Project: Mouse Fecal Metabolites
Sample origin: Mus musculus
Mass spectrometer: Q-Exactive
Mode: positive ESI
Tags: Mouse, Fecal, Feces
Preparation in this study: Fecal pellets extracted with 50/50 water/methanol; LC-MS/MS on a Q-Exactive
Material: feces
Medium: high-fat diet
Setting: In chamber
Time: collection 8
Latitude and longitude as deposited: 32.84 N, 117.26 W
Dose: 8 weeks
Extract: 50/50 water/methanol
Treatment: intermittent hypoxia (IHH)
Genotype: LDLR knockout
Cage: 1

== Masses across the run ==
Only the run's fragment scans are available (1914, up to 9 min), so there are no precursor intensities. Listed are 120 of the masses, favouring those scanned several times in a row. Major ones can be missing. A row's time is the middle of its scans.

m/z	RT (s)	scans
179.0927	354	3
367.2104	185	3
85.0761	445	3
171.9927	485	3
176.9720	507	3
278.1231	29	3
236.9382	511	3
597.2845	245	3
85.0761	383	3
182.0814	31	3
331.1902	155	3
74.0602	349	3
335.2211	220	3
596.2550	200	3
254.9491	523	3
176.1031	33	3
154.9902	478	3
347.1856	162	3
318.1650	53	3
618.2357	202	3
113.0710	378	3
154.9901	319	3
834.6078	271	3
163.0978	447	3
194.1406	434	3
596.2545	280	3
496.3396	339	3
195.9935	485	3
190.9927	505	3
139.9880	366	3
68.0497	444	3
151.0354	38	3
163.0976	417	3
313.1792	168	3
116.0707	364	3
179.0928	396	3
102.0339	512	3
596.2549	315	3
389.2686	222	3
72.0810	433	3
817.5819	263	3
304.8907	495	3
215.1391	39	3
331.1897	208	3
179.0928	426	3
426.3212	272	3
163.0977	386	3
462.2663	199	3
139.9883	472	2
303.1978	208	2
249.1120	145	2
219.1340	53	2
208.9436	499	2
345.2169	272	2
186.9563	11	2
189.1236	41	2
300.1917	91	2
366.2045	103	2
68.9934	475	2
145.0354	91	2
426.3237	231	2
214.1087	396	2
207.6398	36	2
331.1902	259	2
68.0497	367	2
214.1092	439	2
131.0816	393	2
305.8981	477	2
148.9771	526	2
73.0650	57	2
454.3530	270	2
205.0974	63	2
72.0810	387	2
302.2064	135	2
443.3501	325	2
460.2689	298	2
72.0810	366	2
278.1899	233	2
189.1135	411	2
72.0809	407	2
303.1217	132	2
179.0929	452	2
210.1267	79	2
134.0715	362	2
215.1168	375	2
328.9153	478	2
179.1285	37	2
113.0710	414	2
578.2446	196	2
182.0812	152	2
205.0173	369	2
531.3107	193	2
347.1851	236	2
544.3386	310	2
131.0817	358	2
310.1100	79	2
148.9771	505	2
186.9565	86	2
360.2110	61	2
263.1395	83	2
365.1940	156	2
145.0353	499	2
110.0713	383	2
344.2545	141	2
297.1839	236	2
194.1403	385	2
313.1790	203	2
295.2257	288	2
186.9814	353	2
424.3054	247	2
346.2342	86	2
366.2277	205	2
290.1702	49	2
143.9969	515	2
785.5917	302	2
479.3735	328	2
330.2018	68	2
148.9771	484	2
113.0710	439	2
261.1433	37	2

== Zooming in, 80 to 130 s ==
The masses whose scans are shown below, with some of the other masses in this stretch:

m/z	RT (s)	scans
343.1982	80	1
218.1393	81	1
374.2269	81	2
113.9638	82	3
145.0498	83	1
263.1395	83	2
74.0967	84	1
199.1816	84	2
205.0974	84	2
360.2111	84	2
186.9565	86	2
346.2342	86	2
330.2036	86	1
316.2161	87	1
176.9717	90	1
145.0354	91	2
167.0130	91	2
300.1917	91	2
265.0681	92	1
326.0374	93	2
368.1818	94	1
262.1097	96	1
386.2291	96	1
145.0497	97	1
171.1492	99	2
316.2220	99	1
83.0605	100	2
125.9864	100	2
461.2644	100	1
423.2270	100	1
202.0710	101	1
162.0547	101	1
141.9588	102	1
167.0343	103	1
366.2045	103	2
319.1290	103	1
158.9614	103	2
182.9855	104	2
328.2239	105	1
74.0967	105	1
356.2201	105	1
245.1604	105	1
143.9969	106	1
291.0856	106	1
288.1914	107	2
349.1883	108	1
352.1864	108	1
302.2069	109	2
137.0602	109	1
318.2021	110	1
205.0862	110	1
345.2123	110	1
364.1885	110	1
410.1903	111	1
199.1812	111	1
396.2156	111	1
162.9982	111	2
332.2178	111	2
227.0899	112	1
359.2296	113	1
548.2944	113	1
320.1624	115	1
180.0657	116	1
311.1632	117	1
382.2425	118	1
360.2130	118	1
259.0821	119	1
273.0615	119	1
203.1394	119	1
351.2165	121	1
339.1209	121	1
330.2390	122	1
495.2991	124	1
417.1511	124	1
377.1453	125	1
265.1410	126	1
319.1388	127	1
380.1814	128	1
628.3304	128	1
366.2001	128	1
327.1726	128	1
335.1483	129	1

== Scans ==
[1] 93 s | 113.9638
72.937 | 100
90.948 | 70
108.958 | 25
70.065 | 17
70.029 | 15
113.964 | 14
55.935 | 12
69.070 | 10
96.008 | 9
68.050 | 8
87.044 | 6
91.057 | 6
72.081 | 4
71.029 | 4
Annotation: Likely iron adduct ion: FeC2H4NO+. (p = 0.97)

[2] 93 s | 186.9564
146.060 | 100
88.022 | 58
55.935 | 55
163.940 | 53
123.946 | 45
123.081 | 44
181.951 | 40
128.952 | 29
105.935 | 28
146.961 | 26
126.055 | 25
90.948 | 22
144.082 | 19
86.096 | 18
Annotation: Likely iron adduct ion: FeC4H5NO4+. (p = 0.97)

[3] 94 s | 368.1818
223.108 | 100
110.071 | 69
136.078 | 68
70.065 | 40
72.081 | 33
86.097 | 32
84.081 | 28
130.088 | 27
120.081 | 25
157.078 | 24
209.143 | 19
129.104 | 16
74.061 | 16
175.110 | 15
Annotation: [M+H]+ of C17H25N3O6; a weak lead is Ser-Tyr-Val, CC(C)C(NC(=O)C(Cc1ccc(O)cc1)NC(=O)C(N)CO)C(=O)O or something close to it. (p = 0.66).
Peak assignments:
- m/z 70.065 C4H8N+
- m/z 72.081 C4H10N+
- m/z 74.061 C3H8NO+
- m/z 84.081 C5H10N+
- m/z 86.097 C5H12N+
- m/z 110.071 C5H8N3+
- m/z 120.081 C8H10N+
- m/z 223.108 C11H15N2O3+ (loss of C6H11NO3)

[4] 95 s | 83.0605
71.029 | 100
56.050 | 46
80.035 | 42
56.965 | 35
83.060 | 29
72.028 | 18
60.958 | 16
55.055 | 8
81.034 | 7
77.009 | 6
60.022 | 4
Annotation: Precursor loses HCN to 56.050. Low-mass fragments fit 56.050 C3H6N+, 55.055 C4H7+.

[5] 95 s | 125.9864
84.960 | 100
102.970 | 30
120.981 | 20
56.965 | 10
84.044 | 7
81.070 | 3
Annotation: Likely calcium adduct ion: CaC3H4NO2+. (p = 0.65)

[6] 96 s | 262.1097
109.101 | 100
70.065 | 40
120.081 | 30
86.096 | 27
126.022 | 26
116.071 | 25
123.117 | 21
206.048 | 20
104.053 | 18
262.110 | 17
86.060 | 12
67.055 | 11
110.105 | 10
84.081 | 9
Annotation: Ion formula probably C11H20NO4S+. (p = 0.73).
Peak assignments:
- m/z 67.055 C5H7+ (loss of C6H13NO4S)
- m/z 70.065 C4H8N+ (loss of C7H12O4S)
- m/z 84.081 C5H10N+ (loss of C6H10O4S)
- m/z 86.060 C4H8NO+ (loss of C7H12O3S)
- m/z 86.096 C5H12N+ (loss of C6H8O4S)
- m/z 104.053 C4H10NS+ (loss of C7H10O4)
- m/z 109.101 C8H13+ (loss of C3H7NO4S)
- m/z 116.071 C5H10NO2+ (loss of C6H10O2S)
- m/z 120.081 C8H10N+
- m/z 123.117 C9H15+ (loss of C2H5NO4S)
- m/z 126.022 C2H8NO3S+ (loss of C9H12O)
- m/z 206.048 C7H12NO4S+ (loss of C4H8)
- m/z 262.110 C11H20NO4S+ (precursor)

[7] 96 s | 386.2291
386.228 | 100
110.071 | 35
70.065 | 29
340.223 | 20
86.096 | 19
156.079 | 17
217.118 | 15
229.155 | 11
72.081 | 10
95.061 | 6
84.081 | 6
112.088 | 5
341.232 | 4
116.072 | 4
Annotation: C18H32N3O6+; most likely C18H31N3O6 as [M+H]+. No structure assigned. (p = 0.85).
Peak assignments:
- m/z 70.065 C4H8N+
- m/z 72.081 C4H10N+
- m/z 84.081 C5H10N+
- m/z 86.096 C5H12N+
- m/z 95.061 C5H7N2+
- m/z 110.071 C5H8N3+
- m/z 217.118 C9H17N2O4+ (loss of C9H15NO2)
- m/z 229.155 C11H21N2O3+ (loss of C7H11NO3)
- m/z 340.223 C17H30N3O4+ (loss of CH2O2)
- m/z 386.228 C18H32N3O6+ (precursor)

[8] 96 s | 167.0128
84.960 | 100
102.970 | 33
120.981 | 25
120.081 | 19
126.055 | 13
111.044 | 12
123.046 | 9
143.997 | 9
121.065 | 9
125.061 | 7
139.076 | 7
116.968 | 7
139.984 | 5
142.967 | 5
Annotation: Reads as inorganic or metal-containing ion. (p = 0.80)

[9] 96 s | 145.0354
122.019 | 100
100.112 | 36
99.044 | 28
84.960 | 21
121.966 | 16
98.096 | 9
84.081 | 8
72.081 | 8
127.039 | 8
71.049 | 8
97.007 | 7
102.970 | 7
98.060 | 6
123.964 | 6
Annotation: Unknown.

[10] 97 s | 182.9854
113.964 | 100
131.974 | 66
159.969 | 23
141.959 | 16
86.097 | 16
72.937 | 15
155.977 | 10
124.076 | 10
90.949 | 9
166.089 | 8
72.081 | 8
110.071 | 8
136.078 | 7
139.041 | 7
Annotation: Reads as inorganic or metal-containing ion. (p = 0.80)

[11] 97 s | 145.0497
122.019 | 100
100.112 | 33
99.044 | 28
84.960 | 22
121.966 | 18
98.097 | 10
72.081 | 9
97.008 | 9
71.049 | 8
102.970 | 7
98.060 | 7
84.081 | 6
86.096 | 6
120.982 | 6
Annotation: Ion formula C6H9O4+; adduct and structure open. Some main peaks are unassigned, so the spectrum may be mixed.

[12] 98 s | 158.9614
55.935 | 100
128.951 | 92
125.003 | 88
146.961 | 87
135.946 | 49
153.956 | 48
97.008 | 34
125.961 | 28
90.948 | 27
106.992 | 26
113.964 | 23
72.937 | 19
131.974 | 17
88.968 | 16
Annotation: Reads as salt cluster ion. (p = 0.80)

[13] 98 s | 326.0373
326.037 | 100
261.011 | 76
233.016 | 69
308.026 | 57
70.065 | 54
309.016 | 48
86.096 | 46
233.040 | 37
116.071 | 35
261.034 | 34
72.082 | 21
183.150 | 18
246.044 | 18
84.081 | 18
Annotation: [M+H]+ of C11H11N5O3S2, probably Urothion, CSc1c(C(O)CO)sc2nc3nc(N)[nH]c(=O)c3nc12. (p = 0.72).
Possible structures for C11H11N5O3S2 [M+H]+ (probability):
- Urothion, CSc1c(C(O)CO)sc2nc3nc(N)[nH]c(=O)c3nc12, p=0.72
- other, p=0.28
Peak assignments:
- m/z 70.065 C4H8N+
- m/z 233.016 C6H9N4O2S2+ (loss of C5H3NO)
- m/z 246.044 C10H8N5OS+ (loss of CH4O2S)
- m/z 261.011 C7H9N4O3S2+ (loss of C4H3N)
- m/z 308.026 C11H10N5O2S2+ (loss of H2O)
- m/z 326.037 C11H12N5O3S2+ (precursor)

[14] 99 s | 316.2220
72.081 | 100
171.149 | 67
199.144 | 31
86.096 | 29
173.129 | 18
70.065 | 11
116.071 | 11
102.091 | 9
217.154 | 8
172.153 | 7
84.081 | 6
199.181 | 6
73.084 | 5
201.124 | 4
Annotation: Likely CC(C)C(N)C(=O)NC(C(=O)NC(C(=O)O)C(C)C)C(C)C or a close isomer (C15H29N3O4, [M+H]+). (p = 0.70).
Peak assignments:
- m/z 70.065 C4H8N+
- m/z 72.081 C4H10N+
- m/z 84.081 C5H10N+
- m/z 86.096 C5H12N+
- m/z 102.091 C5H12NO+
- m/z 116.071 C5H10NO2+
- m/z 171.149 C9H19N2O+ (loss of C6H11NO3)
- m/z 173.129 C8H17N2O2+ (loss of C7H13NO2)
- m/z 199.144 C10H19N2O2+ (loss of C5H11NO2)
- m/z 199.181 C11H23N2O+ (loss of C4H7NO3)
- m/z 217.154 C10H21N2O3+ (loss of C5H9NO)

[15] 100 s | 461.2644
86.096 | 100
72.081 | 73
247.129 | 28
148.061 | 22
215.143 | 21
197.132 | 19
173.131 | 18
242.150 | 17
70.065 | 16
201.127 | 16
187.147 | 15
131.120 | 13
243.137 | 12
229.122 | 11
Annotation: Low-mass fragments fit 86.096 C5H12N+, 72.081 C4H10N+, 70.065 C4H8N+. Possible markers: 86.096 (leucine or isoleucine immonium), 70.065 (proline immonium). Candidate ion formulas, none certain: C25H37N2O6+, score 0.33.

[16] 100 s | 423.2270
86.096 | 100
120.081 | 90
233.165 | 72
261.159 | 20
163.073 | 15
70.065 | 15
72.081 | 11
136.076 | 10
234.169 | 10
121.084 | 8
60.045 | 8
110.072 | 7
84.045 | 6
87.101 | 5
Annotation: Ion formula probably C20H31N4O6+. This scan alone may not settle the call. (p = 0.69).
Possible structures for C20H30N4O6 [M+H]+ (probability):
- Ile-Gln-Tyr, CCC(C)C(N)C(=O)NC(CCC(N)=O)C(=O)NC(Cc1ccc(O)cc1)C(=O)O, p=0.14
- other, p=0.86
Peak assignments:
- m/z 60.045 C2H6NO+
- m/z 70.065 C4H8N+
- m/z 72.081 C4H10N+
- m/z 84.045 C4H6NO+
- m/z 86.096 C5H12N+
- m/z 120.081 C8H10N+
- m/z 136.076 C8H10NO+
- m/z 233.165 C14H21N2O+ (loss of C6H10N2O5)
- m/z 261.159 C15H21N2O2+ (loss of C5H10N2O4)

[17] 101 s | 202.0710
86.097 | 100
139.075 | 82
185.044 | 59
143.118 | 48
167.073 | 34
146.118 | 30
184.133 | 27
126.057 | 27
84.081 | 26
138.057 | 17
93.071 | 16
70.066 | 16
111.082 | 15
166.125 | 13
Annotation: Ion formula probably C8H12NO5+.

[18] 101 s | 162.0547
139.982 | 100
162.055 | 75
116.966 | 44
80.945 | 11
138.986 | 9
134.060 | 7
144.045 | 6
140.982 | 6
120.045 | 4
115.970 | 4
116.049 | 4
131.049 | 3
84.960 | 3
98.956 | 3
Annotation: Ion formula C9H8NO2+; adduct and structure open. This scan alone may not settle the call. Some main peaks are unassigned, so the spectrum may be mixed.

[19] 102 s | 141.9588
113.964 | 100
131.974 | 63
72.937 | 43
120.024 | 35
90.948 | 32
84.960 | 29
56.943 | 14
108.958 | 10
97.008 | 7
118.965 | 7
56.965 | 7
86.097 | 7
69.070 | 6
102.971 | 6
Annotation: Reads as inorganic or metal-containing ion. (p = 0.80)

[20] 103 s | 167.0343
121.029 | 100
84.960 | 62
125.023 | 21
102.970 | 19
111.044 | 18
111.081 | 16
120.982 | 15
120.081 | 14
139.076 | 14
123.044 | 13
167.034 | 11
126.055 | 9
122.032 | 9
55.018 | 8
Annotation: Precursor loses C2H2O to 125.023, CO2 to 123.044, CH2O2 to 121.029. Low-mass fragments fit 55.018 C3H3O+.

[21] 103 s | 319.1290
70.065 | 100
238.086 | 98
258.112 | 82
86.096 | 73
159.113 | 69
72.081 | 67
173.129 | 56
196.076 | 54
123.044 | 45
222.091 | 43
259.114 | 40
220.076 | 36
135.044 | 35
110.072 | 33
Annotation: Ion formula probably C16H19N2O5+. The call may need more than this one scan. (p = 0.56).
Peak assignments:
- m/z 70.065 C4H8N+
- m/z 72.081 C4H10N+
- m/z 86.096 C5H12N+
- m/z 123.044 C7H7O2+ (loss of C9H12N2O3)
- m/z 135.044 C8H7O2+ (loss of C8H12N2O3)
- m/z 196.076 C13H10NO+ (loss of C3H9NO4)
- m/z 220.076 C15H10NO+
- m/z 222.091 C15H12NO+
- m/z 238.086 C15H12NO2+
- m/z 258.112 C15H16NO3+ (loss of CH3NO2)

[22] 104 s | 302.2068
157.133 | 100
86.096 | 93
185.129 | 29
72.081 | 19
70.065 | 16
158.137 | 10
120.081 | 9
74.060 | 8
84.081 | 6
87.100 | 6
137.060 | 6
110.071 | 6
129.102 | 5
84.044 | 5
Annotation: [M+H]+ of C14H27N3O4; a weak lead is Ala-Ile-Val, CCC(C)C(NC(=O)C(C)N)C(=O)NC(C(=O)O)C(C)C or something close to it. (p = 0.56).
Peak assignments:
- m/z 70.065 C4H8N+
- m/z 72.081 C4H10N+
- m/z 74.060 C3H8NO+
- m/z 84.044 C4H6NO+
- m/z 84.081 C5H10N+
- m/z 86.096 C5H12N+
- m/z 110.071 C5H8N3+ (loss of C9H20O4)
- m/z 120.081 C8H10N+
- m/z 129.102 C6H13N2O+ (loss of C8H15NO3)
- m/z 137.060 C8H9O2+
- m/z 157.133 C8H17N2O+ (loss of C6H11NO3)
- m/z 185.129 C9H17N2O2+ (loss of C5H11NO2)

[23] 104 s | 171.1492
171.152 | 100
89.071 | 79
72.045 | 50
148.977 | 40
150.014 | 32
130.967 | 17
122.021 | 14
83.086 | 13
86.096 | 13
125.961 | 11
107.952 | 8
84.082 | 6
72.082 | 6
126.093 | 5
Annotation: Low-mass fragments fit 89.071 C3H9N2O+, 86.096 C5H12N+, 84.082 C5H10N+, 83.086 C6H11+, 72.082 C4H10N+, 72.045 C3H6NO+. Possible markers: 86.096 (leucine or isoleucine immonium).

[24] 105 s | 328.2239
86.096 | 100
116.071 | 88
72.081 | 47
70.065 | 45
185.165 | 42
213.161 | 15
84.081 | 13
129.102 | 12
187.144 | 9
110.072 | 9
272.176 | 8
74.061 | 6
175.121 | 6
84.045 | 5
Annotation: C16H30N3O4+; most likely C16H29N3O4 as [M+H]+. No structure assigned. (p = 0.96).
Possible structures for C16H29N3O4 [M+H]+ (probability):
- Ile-Val-Pro, CCC(C)C(N)C(=O)NC(C(=O)N1CCCC1C(=O)O)C(C)C, p=0.10
- Val-Ile-Pro, CCC(C)C(NC(=O)C(N)C(C)C)C(=O)N1CCCC1C(=O)O, p=0.08
- Leu-Val-Pro, CC(C)CC(N)C(=O)NC(C(=O)N1CCCC1C(=O)O)C(C)C, p=0.06
- Val-Leu-Pro, CC(C)CC(NC(=O)C(N)C(C)C)C(=O)N1CCCC1C(=O)O, p=0.04
- other, p=0.72
Peak assignments:
- m/z 70.065 C4H8N+
- m/z 72.081 C4H10N+
- m/z 74.061 C3H8NO+
- m/z 84.045 C4H6NO+
- m/z 84.081 C5H10N+
- m/z 86.096 C5H12N+
- m/z 110.072 C5H8N3+
- m/z 116.071 C5H10NO2+
- m/z 129.102 C6H13N2O+ (loss of C10H17NO3)
- m/z 185.165 C10H21N2O+ (loss of C6H9NO3)
- m/z 187.144 C9H19N2O2+ (loss of C7H11NO2)
- m/z 213.161 C11H21N2O2+ (loss of C5H9NO2)

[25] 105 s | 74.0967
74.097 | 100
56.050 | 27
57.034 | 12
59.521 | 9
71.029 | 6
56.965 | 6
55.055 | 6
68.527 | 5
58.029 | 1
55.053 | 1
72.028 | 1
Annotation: Ion formula probably C4H12N+.

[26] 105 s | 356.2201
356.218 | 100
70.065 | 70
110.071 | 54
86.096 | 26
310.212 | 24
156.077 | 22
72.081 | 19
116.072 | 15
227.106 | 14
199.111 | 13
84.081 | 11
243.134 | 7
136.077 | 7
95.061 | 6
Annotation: Ion formula probably C17H30N3O5+. This scan alone may not settle the call. (p = 0.52).
Peak assignments:
- m/z 70.065 C4H8N+
- m/z 72.081 C4H10N+
- m/z 84.081 C5H10N+
- m/z 86.096 C5H12N+
- m/z 95.061 C5H7N2+
- m/z 110.071 C5H8N3+
- m/z 156.077 C6H10N3O2+
- m/z 199.111 C14H15O+
- m/z 227.106 C15H15O2+
- m/z 243.134 C11H19N2O4+ (loss of C6H11NO)
- m/z 310.212 C16H28N3O3+ (loss of CH2O2)
- m/z 356.218 C17H30N3O5+ (precursor)

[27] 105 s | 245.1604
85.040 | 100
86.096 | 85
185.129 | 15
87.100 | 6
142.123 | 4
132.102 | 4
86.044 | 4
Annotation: Candidate ion formulas, none certain: C10H21N4O3+, score 0.51. If right, neutral C10H20N4O3, [M+H]+. Assuming C10H21N4O3+: peaks explained: 185.129 C9H17N2O2+, 142.123 C8H16NO+, 132.102 C6H14NO2+, 86.096 C5H12N+, 85.040 C3H5N2O+.

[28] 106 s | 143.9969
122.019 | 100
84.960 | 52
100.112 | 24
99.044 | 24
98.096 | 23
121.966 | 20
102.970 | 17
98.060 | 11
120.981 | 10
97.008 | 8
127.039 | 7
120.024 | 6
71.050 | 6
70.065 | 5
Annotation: Reads as inorganic or metal-containing ion. This scan alone may not settle the call. (p = 0.76)

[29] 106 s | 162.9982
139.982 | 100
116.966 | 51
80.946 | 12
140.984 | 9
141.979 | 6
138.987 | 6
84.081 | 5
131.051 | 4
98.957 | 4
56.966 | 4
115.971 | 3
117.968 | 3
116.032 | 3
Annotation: Reads as inorganic or metal-containing ion. (p = 0.80)

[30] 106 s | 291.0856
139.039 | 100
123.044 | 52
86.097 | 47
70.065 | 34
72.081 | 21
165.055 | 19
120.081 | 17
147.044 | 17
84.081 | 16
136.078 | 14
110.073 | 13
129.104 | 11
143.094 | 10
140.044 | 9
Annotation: Low-mass fragments fit 120.081 C8H10N+, 86.097 C5H12N+, 84.081 C5H10N+, 72.081 C4H10N+, 70.065 C4H8N+. Possible markers: 120.081 (phenylalanine immonium), 86.097 (leucine or isoleucine immonium), 84.081 (lysine or pipecolate immonium).

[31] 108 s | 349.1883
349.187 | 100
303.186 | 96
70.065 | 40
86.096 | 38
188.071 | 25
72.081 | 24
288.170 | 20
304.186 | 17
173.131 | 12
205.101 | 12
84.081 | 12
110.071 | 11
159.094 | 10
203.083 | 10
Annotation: Low-mass fragments fit 86.096 C5H12N+, 84.081 C5H10N+, 72.081 C4H10N+, 70.065 C4H8N+. Possible markers: 86.096 (leucine or isoleucine immonium), 70.065 (proline immonium). Candidate ion formulas, none certain: C22H25N2O2+, score 0.34.

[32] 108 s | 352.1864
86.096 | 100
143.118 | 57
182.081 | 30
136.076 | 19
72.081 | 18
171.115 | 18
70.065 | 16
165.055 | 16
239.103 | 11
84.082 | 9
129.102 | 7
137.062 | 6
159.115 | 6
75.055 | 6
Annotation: C17H26N3O5+; most likely C17H25N3O5 as [M+H]+. No structure assigned. (p = 1.00).
Possible structures for C17H25N3O5 [M+H]+ (probability):
- Gly-Leu-Tyr, CC(C)CC(NC(=O)CN)C(=O)NC(Cc1ccc(O)cc1)C(=O)O, p=0.07
- Gly-Ile-Tyr, CCC(C)C(NC(=O)CN)C(=O)NC(Cc1ccc(O)cc1)C(=O)O, p=0.06
- Ile-Gly-Tyr, CCC(C)C(N)C(=O)NCC(=O)NC(Cc1ccc(O)cc1)C(=O)O, p=0.06
- Leu-Gly-Tyr, CC(C)CC(N)C(=O)NCC(=O)NC(Cc1ccc(O)cc1)C(=O)O, p=0.05
- other, p=0.76
Peak assignments:
- m/z 70.065 C4H8N+
- m/z 72.081 C4H10N+
- m/z 75.055 C2H7N2O+
- m/z 84.082 C5H10N+
- m/z 86.096 C5H12N+
- m/z 129.102 C6H13N2O+
- m/z 136.076 C8H10NO+
- m/z 143.118 C7H15N2O+
- m/z 165.055 C9H9O3+ (loss of C8H17N3O2)
- m/z 182.081 C9H12NO3+ (loss of C8H14N2O2)
- m/z 239.103 C11H15N2O4+ (loss of C6H11NO)

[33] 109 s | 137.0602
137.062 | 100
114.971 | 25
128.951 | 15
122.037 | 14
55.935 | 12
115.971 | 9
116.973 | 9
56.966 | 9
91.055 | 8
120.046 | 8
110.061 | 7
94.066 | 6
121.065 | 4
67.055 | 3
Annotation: Precursor loses CH2O2 to 91.055. Low-mass fragments fit 121.065 C8H9O+, 91.055 C7H7+, 67.055 C5H7+. Possible markers: 91.055 (benzyl or tropylium).

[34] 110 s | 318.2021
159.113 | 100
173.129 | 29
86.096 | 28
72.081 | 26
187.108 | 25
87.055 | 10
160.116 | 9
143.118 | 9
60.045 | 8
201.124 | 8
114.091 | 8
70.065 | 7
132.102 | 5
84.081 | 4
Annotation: C14H28N3O5+; most likely C14H27N3O5 as [M+H]+. No structure assigned. (p = 0.98).
Possible structures for C14H27N3O5 [M+H]+ (probability):
- Ser-Val-Ile, CCC(C)C(NC(=O)C(NC(=O)C(N)CO)C(C)C)C(=O)O, p=0.20
- Ser-Val-Leu, CC(C)CC(NC(=O)C(NC(=O)C(N)CO)C(C)C)C(=O)O, p=0.15
- Ser-Leu-Val, CC(C)CC(NC(=O)C(N)CO)C(=O)NC(C(=O)O)C(C)C, p=0.07
- other, p=0.58
Peak assignments:
- m/z 60.045 C2H6NO+
- m/z 70.065 C4H8N+
- m/z 72.081 C4H10N+
- m/z 86.096 C5H12N+
- m/z 87.055 C3H7N2O+
- m/z 114.091 C6H12NO+
- m/z 132.102 C6H14NO2+ (loss of C8H14N2O3)
- m/z 143.118 C7H15N2O+ (loss of C7H13NO4)
- m/z 159.113 C7H15N2O2+ (loss of C7H13NO3)
- m/z 173.129 C8H17N2O2+ (loss of C6H11NO3)
- m/z 187.108 C8H15N2O3+ (loss of C6H13NO2)
- m/z 201.124 C9H17N2O3+ (loss of C5H11NO2)

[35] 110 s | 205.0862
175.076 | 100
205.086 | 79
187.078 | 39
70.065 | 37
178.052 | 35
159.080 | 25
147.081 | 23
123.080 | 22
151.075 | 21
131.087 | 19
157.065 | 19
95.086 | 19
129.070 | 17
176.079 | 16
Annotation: Precursor loses CH2O to 175.076, CH2O2 to 159.080, C2H2O3 to 131.087. Low-mass fragments fit 129.070 C10H9+, 95.086 C7H11+, 70.065 C4H8N+. Possible markers: 70.065 (proline immonium).

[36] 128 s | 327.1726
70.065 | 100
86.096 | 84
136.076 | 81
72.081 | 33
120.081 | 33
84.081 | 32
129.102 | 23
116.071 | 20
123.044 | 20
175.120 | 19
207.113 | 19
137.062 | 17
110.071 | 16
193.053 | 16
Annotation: Low-mass fragments fit 120.081 C8H10N+, 116.071 C5H10NO2+, 86.096 C5H12N+, 84.081 C5H10N+, 72.081 C4H10N+, 70.065 C4H8N+. Possible markers: 120.081 (phenylalanine immonium), 86.096 (leucine or isoleucine immonium), 84.081 (lysine or pipecolate immonium). Candidate ion formulas, none certain: C16H27N2O3S+, score 0.27; C19H23N2O3+, score 0.10.

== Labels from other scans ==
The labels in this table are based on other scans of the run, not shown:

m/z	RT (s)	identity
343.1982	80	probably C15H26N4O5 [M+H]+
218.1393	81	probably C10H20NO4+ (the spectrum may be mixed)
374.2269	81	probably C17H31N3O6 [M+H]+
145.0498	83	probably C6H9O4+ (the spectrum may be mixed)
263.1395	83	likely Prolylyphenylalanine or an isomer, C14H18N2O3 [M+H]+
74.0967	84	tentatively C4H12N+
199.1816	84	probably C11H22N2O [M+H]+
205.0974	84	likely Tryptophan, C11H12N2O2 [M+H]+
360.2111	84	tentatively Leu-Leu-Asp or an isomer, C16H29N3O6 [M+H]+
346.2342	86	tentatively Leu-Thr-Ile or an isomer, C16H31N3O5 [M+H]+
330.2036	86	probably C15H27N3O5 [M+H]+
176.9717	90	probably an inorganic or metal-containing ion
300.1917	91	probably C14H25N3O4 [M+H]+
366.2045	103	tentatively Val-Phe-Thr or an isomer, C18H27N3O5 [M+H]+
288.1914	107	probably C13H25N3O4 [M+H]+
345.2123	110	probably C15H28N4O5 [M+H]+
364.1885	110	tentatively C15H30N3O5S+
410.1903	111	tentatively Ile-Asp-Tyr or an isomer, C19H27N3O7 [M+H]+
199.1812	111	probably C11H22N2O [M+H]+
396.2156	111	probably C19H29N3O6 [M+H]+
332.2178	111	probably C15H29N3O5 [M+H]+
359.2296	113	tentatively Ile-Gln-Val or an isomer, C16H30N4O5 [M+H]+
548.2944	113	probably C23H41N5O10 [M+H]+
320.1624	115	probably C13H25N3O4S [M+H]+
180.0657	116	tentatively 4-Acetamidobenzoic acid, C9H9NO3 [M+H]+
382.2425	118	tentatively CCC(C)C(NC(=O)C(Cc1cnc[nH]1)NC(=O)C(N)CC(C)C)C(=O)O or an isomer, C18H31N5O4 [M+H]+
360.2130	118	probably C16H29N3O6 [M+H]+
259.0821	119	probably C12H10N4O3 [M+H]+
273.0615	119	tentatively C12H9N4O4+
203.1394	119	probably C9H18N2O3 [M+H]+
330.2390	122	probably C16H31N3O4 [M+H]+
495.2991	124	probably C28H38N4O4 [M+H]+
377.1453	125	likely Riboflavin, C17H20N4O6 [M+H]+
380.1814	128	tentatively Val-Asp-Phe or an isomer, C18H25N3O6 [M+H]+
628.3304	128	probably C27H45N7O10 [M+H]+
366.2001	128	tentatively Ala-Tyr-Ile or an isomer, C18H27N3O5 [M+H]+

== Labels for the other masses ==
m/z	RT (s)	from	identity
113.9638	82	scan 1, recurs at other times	probably an iron adduct ion (perhaps background, or a peak's tail)
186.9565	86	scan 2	probably an iron adduct ion
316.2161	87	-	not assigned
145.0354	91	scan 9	not assigned
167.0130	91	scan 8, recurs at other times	probably an inorganic or metal-containing ion (perhaps background, or a peak's tail)
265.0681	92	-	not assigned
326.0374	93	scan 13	likely Urothion, C11H11N5O3S2 [M+H]+
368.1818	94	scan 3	tentatively Ser-Tyr-Val or an isomer, C17H25N3O6 [M+H]+
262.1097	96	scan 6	tentatively C11H20NO4S+
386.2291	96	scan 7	probably C18H31N3O6 [M+H]+
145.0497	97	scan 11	probably C6H9O4+ (the spectrum may be mixed)
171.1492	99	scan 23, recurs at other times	not assigned (perhaps background, or a peak's tail)
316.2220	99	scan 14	likely CC(C)C(N)C(=O)NC(C(=O)NC(C(=O)O)C(C)C)C(C)C or an isomer, C15H29N3O4 [M+H]+
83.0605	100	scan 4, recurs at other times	not assigned (perhaps background, or a peak's tail)
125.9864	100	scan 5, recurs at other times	probably a calcium adduct ion (perhaps background, or a peak's tail)
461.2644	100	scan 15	not assigned
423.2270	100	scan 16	tentatively C20H31N4O6+
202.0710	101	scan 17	tentatively C8H12NO5+
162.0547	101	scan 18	probably C9H8NO2+ (the spectrum may be mixed)
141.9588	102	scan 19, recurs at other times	probably an inorganic or metal-containing ion (perhaps background, or a peak's tail)
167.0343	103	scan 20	not assigned
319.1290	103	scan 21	tentatively C16H19N2O5+
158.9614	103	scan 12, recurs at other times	probably a salt cluster ion (perhaps background, or a peak's tail)
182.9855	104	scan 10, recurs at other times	probably an inorganic or metal-containing ion (perhaps background, or a peak's tail)
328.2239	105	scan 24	probably C16H29N3O4 [M+H]+
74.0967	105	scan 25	tentatively C4H12N+
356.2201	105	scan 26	tentatively C17H30N3O5+
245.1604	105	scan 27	not assigned
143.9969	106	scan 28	probably an inorganic or metal-containing ion
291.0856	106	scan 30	not assigned
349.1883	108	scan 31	not assigned
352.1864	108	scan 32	probably C17H25N3O5 [M+H]+
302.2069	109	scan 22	tentatively Ala-Ile-Val or an isomer, C14H27N3O4 [M+H]+
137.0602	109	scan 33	not assigned
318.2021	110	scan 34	probably C14H27N3O5 [M+H]+
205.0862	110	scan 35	not assigned
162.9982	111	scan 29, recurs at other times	probably an inorganic or metal-containing ion (perhaps background, or a peak's tail)
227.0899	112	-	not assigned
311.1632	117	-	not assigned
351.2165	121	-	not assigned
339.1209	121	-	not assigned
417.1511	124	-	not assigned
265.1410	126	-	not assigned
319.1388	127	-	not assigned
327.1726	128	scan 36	not assigned
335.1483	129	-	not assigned